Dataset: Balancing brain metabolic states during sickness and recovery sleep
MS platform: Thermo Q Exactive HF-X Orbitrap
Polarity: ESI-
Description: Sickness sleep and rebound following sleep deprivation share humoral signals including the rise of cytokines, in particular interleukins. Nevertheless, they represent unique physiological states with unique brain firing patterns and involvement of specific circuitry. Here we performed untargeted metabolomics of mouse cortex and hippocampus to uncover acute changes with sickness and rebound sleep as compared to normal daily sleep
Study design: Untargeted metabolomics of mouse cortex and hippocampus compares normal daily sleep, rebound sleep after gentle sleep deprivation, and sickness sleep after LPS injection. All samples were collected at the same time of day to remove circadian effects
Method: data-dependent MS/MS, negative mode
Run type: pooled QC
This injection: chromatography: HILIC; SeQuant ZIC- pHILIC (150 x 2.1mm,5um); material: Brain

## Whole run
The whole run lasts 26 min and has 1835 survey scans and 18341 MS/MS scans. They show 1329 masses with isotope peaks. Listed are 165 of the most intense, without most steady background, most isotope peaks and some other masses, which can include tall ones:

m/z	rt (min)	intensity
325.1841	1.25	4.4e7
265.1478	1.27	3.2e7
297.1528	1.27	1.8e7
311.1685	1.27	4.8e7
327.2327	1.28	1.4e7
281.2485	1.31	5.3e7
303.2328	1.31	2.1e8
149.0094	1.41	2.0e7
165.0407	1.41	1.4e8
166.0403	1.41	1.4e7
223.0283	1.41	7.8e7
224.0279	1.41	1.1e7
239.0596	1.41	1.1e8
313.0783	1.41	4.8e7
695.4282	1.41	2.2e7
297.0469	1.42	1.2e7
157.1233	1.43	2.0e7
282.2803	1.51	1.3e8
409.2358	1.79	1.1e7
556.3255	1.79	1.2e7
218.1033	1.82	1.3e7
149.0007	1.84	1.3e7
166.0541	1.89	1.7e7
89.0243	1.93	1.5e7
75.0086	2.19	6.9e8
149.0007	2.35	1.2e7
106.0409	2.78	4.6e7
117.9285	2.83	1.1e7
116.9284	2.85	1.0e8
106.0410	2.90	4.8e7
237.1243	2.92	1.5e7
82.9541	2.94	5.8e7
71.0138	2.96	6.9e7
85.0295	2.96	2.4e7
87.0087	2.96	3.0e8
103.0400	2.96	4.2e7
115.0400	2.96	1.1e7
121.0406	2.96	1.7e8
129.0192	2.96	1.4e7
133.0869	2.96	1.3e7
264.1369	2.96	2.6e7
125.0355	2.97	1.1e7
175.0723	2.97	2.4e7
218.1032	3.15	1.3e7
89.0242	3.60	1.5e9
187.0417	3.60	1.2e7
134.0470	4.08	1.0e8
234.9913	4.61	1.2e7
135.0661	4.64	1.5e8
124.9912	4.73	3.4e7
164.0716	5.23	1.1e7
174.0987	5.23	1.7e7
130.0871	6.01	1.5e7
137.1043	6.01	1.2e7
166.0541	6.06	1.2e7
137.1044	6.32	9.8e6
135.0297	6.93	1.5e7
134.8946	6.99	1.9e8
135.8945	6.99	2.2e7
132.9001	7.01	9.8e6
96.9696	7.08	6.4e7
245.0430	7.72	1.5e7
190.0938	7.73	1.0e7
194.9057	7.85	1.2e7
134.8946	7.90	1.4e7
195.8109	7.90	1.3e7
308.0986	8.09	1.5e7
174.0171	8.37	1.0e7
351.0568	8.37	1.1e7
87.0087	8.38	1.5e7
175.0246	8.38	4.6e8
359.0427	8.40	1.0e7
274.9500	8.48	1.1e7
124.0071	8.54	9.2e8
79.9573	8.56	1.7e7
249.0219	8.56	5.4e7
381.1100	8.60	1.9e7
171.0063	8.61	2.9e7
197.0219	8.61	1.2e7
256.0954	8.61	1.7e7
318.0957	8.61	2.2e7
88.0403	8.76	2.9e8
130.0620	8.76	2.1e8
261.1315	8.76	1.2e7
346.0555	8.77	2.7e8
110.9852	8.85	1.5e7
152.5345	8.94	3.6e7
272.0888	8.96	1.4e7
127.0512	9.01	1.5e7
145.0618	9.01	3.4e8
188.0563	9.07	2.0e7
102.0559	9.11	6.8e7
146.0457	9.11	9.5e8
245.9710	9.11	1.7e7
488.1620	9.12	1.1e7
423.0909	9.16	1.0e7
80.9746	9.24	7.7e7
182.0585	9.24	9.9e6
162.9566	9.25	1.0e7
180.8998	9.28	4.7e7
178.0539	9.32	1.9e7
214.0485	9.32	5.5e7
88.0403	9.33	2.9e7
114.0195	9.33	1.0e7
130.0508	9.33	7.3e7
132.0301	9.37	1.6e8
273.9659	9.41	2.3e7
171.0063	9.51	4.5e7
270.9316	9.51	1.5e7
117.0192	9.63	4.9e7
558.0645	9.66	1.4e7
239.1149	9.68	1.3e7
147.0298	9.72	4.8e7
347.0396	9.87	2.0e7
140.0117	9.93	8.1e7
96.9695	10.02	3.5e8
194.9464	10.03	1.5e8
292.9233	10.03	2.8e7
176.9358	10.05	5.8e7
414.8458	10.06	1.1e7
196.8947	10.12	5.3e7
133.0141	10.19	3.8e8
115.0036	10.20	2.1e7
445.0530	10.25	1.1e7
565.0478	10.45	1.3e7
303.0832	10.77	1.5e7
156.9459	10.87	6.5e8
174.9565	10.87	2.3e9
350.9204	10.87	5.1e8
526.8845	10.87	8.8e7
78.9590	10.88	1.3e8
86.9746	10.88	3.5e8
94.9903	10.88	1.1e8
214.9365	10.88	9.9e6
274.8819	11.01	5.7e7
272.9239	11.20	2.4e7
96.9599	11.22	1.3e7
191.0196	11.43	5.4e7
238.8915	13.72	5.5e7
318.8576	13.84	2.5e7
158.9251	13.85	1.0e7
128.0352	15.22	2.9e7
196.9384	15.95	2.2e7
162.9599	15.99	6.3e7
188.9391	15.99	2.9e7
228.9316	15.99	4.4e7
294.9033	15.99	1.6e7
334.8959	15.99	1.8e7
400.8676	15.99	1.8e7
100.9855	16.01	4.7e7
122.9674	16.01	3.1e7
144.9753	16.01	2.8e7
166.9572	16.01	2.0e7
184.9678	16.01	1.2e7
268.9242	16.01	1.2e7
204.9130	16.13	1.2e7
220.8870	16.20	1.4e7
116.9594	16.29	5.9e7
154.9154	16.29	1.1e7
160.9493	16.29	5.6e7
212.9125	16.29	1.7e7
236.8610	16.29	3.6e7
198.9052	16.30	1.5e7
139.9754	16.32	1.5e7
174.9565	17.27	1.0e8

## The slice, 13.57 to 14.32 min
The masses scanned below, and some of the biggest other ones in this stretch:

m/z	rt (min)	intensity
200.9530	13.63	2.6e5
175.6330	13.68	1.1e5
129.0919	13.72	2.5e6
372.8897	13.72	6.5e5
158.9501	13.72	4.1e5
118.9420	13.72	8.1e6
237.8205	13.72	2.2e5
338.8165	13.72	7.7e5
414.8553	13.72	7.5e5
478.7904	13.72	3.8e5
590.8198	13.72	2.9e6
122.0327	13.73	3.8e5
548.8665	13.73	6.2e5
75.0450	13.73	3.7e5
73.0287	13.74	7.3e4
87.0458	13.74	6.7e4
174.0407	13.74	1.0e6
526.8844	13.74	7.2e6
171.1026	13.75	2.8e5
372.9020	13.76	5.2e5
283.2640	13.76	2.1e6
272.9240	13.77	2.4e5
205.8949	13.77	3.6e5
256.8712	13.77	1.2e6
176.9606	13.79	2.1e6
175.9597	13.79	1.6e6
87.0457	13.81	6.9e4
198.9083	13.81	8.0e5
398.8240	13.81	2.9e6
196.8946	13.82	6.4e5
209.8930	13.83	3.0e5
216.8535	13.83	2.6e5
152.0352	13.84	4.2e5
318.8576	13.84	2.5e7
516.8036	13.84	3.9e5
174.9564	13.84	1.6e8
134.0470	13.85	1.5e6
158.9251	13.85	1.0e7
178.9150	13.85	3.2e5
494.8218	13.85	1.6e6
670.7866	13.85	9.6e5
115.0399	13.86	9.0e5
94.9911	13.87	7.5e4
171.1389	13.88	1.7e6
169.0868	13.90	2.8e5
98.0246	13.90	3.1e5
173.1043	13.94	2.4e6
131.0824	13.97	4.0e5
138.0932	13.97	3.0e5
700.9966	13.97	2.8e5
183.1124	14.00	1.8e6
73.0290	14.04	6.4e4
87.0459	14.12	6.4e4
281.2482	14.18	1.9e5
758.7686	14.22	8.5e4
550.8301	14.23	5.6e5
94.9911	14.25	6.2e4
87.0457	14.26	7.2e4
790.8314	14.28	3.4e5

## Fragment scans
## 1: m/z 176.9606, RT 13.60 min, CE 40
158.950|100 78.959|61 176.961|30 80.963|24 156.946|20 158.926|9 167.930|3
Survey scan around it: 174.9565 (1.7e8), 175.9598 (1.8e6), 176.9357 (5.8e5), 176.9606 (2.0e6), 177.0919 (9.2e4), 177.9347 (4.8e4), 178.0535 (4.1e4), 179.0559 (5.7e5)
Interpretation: Reads as inorganic or metal-containing ion.

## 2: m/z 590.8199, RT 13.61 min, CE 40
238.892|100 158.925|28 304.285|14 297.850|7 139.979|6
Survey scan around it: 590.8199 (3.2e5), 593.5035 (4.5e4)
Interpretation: Reads as inorganic or metal-containing ion.

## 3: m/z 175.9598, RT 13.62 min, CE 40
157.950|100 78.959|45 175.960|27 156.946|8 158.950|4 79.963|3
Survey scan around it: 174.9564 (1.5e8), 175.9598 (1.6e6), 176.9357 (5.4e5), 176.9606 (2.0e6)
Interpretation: Reads as inorganic or metal-containing ion.

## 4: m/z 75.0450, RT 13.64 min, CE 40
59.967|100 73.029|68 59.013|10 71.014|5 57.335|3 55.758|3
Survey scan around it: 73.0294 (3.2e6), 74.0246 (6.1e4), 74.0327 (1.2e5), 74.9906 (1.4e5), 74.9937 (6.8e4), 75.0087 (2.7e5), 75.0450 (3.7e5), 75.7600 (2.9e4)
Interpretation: Ion C3H7O2-, likely [M-H]- of C3H8O2; structure open. The spectrum may be mixed.

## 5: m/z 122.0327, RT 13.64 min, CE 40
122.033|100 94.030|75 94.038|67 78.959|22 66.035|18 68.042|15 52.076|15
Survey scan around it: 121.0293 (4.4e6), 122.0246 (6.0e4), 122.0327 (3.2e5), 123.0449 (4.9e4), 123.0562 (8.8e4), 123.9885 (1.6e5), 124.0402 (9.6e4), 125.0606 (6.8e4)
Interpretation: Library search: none. Formula: undetermined. Mass differences fit CO to 94.038.

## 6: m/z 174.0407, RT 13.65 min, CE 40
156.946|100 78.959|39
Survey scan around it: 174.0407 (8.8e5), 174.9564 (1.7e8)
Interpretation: Tentative composition C6H8NO5-. Much of the strong signal is not assigned to this ion.

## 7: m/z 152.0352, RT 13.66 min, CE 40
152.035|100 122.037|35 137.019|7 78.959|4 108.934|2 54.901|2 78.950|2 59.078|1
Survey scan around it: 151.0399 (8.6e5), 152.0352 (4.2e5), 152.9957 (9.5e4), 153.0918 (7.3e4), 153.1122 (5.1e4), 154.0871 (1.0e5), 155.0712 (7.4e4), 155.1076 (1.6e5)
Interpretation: Ion C7H6NO3-, likely [M-H]- of C7H7NO3; structure open.

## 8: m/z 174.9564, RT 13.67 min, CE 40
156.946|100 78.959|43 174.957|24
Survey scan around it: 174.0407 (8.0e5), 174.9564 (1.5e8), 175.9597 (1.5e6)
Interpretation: [M-H]- of CH6O6P2, probably Medronic acid, O=P(O)(O)CP(=O)(O)O. Likely class: Organic phosphonic acids and derivatives.
Possible structures for CH6O6P2 [M-H]- (probability):
Medronic acid, O=P(O)(O)CP(=O)(O)O, p=81%
not listed, p=19%
Annotated peaks:
78.959 O3P- metaphosphate
156.946 CH3O5P2- (H2O lost)
174.957 CH5O6P2- precursor

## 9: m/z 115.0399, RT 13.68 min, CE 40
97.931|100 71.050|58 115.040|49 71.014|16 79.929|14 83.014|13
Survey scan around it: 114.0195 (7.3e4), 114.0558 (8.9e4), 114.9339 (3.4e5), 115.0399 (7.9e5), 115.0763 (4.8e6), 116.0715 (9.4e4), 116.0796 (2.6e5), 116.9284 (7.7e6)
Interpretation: Ion C5H7O3-, likely [M-H]- of C5H8O3; structure open. The spectrum may be mixed.

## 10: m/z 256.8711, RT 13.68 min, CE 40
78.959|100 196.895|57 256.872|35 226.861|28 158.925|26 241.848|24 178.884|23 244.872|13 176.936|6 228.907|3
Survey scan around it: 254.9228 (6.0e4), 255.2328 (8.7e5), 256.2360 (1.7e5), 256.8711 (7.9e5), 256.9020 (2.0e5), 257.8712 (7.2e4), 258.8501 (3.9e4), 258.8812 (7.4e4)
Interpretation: Reads as inorganic or metal-containing ion.

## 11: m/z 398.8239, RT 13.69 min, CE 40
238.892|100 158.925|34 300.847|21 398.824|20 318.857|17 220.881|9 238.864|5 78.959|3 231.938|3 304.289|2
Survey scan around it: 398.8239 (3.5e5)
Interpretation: Reads as inorganic or metal-containing ion.

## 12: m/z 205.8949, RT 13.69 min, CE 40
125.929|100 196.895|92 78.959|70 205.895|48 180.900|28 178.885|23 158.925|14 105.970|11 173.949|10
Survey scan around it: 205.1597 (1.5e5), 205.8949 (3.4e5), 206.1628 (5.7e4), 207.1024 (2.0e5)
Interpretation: Reads as inorganic or metal-containing ion.

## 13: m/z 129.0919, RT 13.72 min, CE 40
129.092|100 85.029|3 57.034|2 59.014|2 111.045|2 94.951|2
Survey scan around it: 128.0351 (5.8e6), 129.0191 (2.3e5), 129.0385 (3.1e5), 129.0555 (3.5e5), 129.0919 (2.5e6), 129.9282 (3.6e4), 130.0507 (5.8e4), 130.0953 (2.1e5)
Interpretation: Ion C7H13O2-, likely [M-H]- of C7H14O2; structure open. Likely class: Fatty Acyls.
Annotated peaks:
57.034 C3H5O- (C4H8O lost)
59.014 C2H3O2- (C5H10 lost)
85.029 C4H5O2- (C3H8 lost)
129.092 C7H13O2- precursor

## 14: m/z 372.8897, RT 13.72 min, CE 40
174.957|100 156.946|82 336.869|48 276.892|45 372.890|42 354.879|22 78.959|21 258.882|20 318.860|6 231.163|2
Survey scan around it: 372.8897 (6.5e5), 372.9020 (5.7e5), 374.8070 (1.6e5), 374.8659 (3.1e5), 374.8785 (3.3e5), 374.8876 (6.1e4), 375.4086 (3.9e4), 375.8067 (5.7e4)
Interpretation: Reads as inorganic or metal-containing ion.

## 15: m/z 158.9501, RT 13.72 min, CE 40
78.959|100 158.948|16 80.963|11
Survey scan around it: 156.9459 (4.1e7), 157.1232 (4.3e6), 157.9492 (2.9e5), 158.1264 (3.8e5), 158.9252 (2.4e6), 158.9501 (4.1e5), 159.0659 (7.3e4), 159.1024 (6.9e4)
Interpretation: Reads as inorganic or metal-containing ion. The spectrum may be mixed.

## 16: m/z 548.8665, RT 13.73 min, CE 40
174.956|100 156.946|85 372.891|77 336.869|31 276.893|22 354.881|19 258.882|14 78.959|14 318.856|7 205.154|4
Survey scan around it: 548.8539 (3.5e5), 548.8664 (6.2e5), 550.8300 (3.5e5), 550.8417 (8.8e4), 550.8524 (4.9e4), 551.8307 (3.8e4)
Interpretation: Reads as inorganic or metal-containing ion.

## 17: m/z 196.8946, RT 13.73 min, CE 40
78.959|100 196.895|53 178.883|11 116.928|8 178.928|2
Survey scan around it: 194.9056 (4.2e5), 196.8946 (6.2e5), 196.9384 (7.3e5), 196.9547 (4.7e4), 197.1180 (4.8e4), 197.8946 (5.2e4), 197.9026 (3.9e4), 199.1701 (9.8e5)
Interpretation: Reads as inorganic or metal-containing ion. The spectrum may be mixed.

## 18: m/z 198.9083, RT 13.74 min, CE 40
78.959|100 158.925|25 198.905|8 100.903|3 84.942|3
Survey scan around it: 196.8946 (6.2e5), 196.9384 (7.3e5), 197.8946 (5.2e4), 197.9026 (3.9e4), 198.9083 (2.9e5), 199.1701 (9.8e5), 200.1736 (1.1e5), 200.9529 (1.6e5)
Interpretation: Reads as inorganic or metal-containing ion. The spectrum may be mixed.

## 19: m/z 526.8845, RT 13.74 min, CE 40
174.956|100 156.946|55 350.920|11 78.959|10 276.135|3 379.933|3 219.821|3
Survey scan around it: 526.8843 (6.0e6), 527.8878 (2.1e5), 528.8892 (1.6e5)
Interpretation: Reads as inorganic or metal-containing ion.

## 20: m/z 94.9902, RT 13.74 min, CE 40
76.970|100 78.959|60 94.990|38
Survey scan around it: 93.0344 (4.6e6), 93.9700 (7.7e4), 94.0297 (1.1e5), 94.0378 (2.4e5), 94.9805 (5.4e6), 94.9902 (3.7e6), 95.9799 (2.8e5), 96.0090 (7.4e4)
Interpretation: Tentative composition CH4O3P-. The spectrum may be mixed.

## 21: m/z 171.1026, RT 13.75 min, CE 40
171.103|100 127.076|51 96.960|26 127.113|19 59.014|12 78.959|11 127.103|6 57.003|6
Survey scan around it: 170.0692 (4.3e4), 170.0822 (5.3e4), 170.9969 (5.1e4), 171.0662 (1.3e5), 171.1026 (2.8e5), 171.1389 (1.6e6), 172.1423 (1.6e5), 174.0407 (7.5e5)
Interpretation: Composition C9H15O3-; not identified further.
Annotated peaks:
59.014 C2H3O2-
127.076 C7H11O2- (C2H4O lost)
127.113 C8H15O- (CO2 lost)
171.103 C9H15O3- precursor

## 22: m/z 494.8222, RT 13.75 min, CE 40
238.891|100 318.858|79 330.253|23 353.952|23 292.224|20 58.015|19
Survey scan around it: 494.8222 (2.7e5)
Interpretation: Reads as inorganic or metal-containing ion.

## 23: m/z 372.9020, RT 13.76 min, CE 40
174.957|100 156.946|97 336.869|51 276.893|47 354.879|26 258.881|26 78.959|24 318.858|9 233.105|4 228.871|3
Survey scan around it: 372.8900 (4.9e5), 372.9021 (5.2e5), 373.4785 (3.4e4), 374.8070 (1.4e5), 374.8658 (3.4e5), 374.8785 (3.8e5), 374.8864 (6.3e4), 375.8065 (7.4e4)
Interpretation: Reads as inorganic or metal-containing ion.

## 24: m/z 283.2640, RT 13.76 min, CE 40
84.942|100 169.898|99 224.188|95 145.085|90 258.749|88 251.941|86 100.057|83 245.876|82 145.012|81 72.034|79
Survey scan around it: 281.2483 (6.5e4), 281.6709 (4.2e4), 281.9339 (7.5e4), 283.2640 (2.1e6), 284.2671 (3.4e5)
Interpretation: Tentative composition C18H35O2-. Much of the strong signal is not assigned to this ion.

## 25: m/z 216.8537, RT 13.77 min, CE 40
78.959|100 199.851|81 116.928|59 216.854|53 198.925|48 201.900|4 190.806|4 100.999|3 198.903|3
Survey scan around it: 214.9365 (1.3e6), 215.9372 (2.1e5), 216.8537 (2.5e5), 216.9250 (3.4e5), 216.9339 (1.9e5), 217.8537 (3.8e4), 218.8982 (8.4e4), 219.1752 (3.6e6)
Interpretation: Reads as inorganic or metal-containing ion. The spectrum may be mixed.

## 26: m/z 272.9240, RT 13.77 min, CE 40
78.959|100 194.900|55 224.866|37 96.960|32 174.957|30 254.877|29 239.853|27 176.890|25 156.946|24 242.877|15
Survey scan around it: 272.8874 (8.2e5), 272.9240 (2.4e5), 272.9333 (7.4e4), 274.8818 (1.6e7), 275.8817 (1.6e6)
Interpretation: Reads as inorganic or metal-containing ion. The spectrum may be mixed.

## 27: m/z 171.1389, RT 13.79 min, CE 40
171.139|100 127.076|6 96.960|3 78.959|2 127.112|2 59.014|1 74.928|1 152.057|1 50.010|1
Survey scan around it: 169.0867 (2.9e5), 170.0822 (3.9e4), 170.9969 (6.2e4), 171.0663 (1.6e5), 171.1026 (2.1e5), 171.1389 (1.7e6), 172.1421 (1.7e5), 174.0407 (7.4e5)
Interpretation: Ion C10H19O2-, likely [M-H]- of C10H20O2; structure open.
Annotated peaks:
59.014 C2H3O2-
127.076 C7H11O2- (C3H8 lost)
127.112 C8H15O- (C2H4O lost)
171.139 C10H19O2- precursor

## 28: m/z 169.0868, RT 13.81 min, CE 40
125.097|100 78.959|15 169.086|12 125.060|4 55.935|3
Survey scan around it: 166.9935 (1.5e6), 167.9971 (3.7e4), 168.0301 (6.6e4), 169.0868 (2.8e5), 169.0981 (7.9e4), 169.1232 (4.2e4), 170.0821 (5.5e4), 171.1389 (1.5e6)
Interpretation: Ion C9H13O3-, likely [M-H]- of C9H14O3; structure open.
Annotated peaks:
125.097 C8H13O- (CO2 lost)
169.086 C9H13O3- precursor

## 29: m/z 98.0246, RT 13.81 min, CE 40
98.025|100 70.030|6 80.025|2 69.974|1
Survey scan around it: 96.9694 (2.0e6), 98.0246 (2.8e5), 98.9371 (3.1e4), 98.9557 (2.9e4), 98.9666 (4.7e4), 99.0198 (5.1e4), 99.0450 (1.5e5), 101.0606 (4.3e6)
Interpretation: Composition C4H4NO2-; not identified further.
Annotated peaks:
70.030 C3H4NO- (CO lost)
98.025 C4H4NO2- precursor

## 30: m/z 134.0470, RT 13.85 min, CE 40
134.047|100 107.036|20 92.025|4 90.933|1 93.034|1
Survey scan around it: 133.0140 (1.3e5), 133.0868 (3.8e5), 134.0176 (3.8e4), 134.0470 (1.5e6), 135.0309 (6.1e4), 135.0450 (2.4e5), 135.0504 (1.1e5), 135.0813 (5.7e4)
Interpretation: Composition C5H4N5-; not identified further.
Annotated peaks:
92.025 C4H2N3- (CH2N2 lost)
107.036 C4H3N4- (HCN lost)
134.047 C5H4N5- precursor

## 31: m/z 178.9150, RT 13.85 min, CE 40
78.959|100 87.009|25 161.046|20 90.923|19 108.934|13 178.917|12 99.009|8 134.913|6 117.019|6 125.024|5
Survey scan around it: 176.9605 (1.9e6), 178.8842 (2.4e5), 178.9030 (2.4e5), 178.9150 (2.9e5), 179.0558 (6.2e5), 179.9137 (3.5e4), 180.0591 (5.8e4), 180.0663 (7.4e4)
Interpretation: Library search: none. Formula: undetermined. The spectrum may be mixed.

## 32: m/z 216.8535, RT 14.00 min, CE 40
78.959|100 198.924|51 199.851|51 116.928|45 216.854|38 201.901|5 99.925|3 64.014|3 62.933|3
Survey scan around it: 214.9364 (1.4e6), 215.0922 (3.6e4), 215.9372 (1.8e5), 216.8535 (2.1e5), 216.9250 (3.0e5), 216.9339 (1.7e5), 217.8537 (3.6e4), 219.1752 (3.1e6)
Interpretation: Reads as inorganic or metal-containing ion. The spectrum may be mixed.

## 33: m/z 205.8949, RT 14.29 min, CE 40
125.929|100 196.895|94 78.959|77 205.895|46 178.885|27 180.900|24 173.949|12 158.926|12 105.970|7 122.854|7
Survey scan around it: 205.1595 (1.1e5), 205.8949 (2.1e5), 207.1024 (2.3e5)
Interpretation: Reads as inorganic or metal-containing ion.

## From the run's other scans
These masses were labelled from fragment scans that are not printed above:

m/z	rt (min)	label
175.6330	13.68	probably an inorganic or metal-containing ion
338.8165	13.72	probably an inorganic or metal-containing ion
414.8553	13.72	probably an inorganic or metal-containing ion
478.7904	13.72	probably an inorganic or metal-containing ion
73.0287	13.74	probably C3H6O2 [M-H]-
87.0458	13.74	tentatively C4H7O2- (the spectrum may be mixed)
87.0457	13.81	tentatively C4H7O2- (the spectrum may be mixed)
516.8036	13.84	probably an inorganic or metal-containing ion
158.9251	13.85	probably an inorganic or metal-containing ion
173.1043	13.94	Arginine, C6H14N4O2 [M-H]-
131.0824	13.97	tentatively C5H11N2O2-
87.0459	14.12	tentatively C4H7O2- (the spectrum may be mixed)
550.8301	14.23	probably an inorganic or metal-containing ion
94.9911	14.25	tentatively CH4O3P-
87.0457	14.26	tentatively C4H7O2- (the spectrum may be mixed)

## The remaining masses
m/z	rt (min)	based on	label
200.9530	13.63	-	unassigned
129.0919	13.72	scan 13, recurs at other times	probably C7H14O2 [M-H]- (perhaps background, or a peak's tail)
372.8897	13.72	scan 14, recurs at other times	probably an inorganic or metal-containing ion (perhaps background, or a peak's tail)
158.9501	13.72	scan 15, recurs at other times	probably an inorganic or metal-containing ion (perhaps background, or a peak's tail)
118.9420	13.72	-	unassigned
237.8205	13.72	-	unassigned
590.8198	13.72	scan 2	probably an inorganic or metal-containing ion
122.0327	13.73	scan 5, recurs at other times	unassigned (perhaps background, or a peak's tail)
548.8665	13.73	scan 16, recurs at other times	probably an inorganic or metal-containing ion (perhaps background, or a peak's tail)
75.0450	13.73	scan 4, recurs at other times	probably C3H8O2 [M-H]- (the spectrum may be mixed) (perhaps background, or a peak's tail)
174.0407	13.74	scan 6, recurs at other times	tentatively C6H8NO5- (the spectrum may be mixed) (perhaps background, or a peak's tail)
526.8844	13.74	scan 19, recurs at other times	probably an inorganic or metal-containing ion (perhaps background, or a peak's tail)
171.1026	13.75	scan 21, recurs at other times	C9H15O3- (perhaps background, or a peak's tail)
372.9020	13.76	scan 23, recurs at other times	probably an inorganic or metal-containing ion (perhaps background, or a peak's tail)
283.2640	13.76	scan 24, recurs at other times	tentatively C18H35O2- (the spectrum may be mixed) (perhaps background, or a peak's tail)
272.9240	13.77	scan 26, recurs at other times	probably an inorganic or metal-containing ion (perhaps background, or a peak's tail)
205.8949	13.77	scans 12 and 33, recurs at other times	probably an inorganic or metal-containing ion (perhaps background, or a peak's tail)
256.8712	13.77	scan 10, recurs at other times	probably an inorganic or metal-containing ion (perhaps background, or a peak's tail)
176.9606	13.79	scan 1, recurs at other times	probably an inorganic or metal-containing ion (perhaps background, or a peak's tail)
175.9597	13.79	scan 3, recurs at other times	probably an inorganic or metal-containing ion (perhaps background, or a peak's tail)
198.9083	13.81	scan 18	probably an inorganic or metal-containing ion
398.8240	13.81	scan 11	probably an inorganic or metal-containing ion
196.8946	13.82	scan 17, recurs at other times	probably an inorganic or metal-containing ion (perhaps background, or a peak's tail)
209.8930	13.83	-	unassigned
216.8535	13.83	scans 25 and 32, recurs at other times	probably an inorganic or metal-containing ion (perhaps background, or a peak's tail)
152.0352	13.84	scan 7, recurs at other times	probably C7H7NO3 [M-H]- (perhaps background, or a peak's tail)
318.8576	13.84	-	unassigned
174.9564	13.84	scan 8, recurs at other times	likely Medronic acid, CH6O6P2 [M-H]- (perhaps background, or a peak's tail)
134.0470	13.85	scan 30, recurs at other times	C5H4N5- (perhaps background, or a peak's tail)
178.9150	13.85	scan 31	unassigned
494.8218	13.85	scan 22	probably an inorganic or metal-containing ion
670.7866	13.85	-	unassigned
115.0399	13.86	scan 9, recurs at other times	probably C5H8O3 [M-H]- (the spectrum may be mixed) (perhaps background, or a peak's tail)
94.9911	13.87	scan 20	tentatively CH4O3P- (the spectrum may be mixed)
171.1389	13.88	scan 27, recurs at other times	probably C10H20O2 [M-H]- (perhaps background, or a peak's tail)
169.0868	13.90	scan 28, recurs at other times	probably C9H14O3 [M-H]- (perhaps background, or a peak's tail)
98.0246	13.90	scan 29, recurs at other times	C4H4NO2- (perhaps background, or a peak's tail)
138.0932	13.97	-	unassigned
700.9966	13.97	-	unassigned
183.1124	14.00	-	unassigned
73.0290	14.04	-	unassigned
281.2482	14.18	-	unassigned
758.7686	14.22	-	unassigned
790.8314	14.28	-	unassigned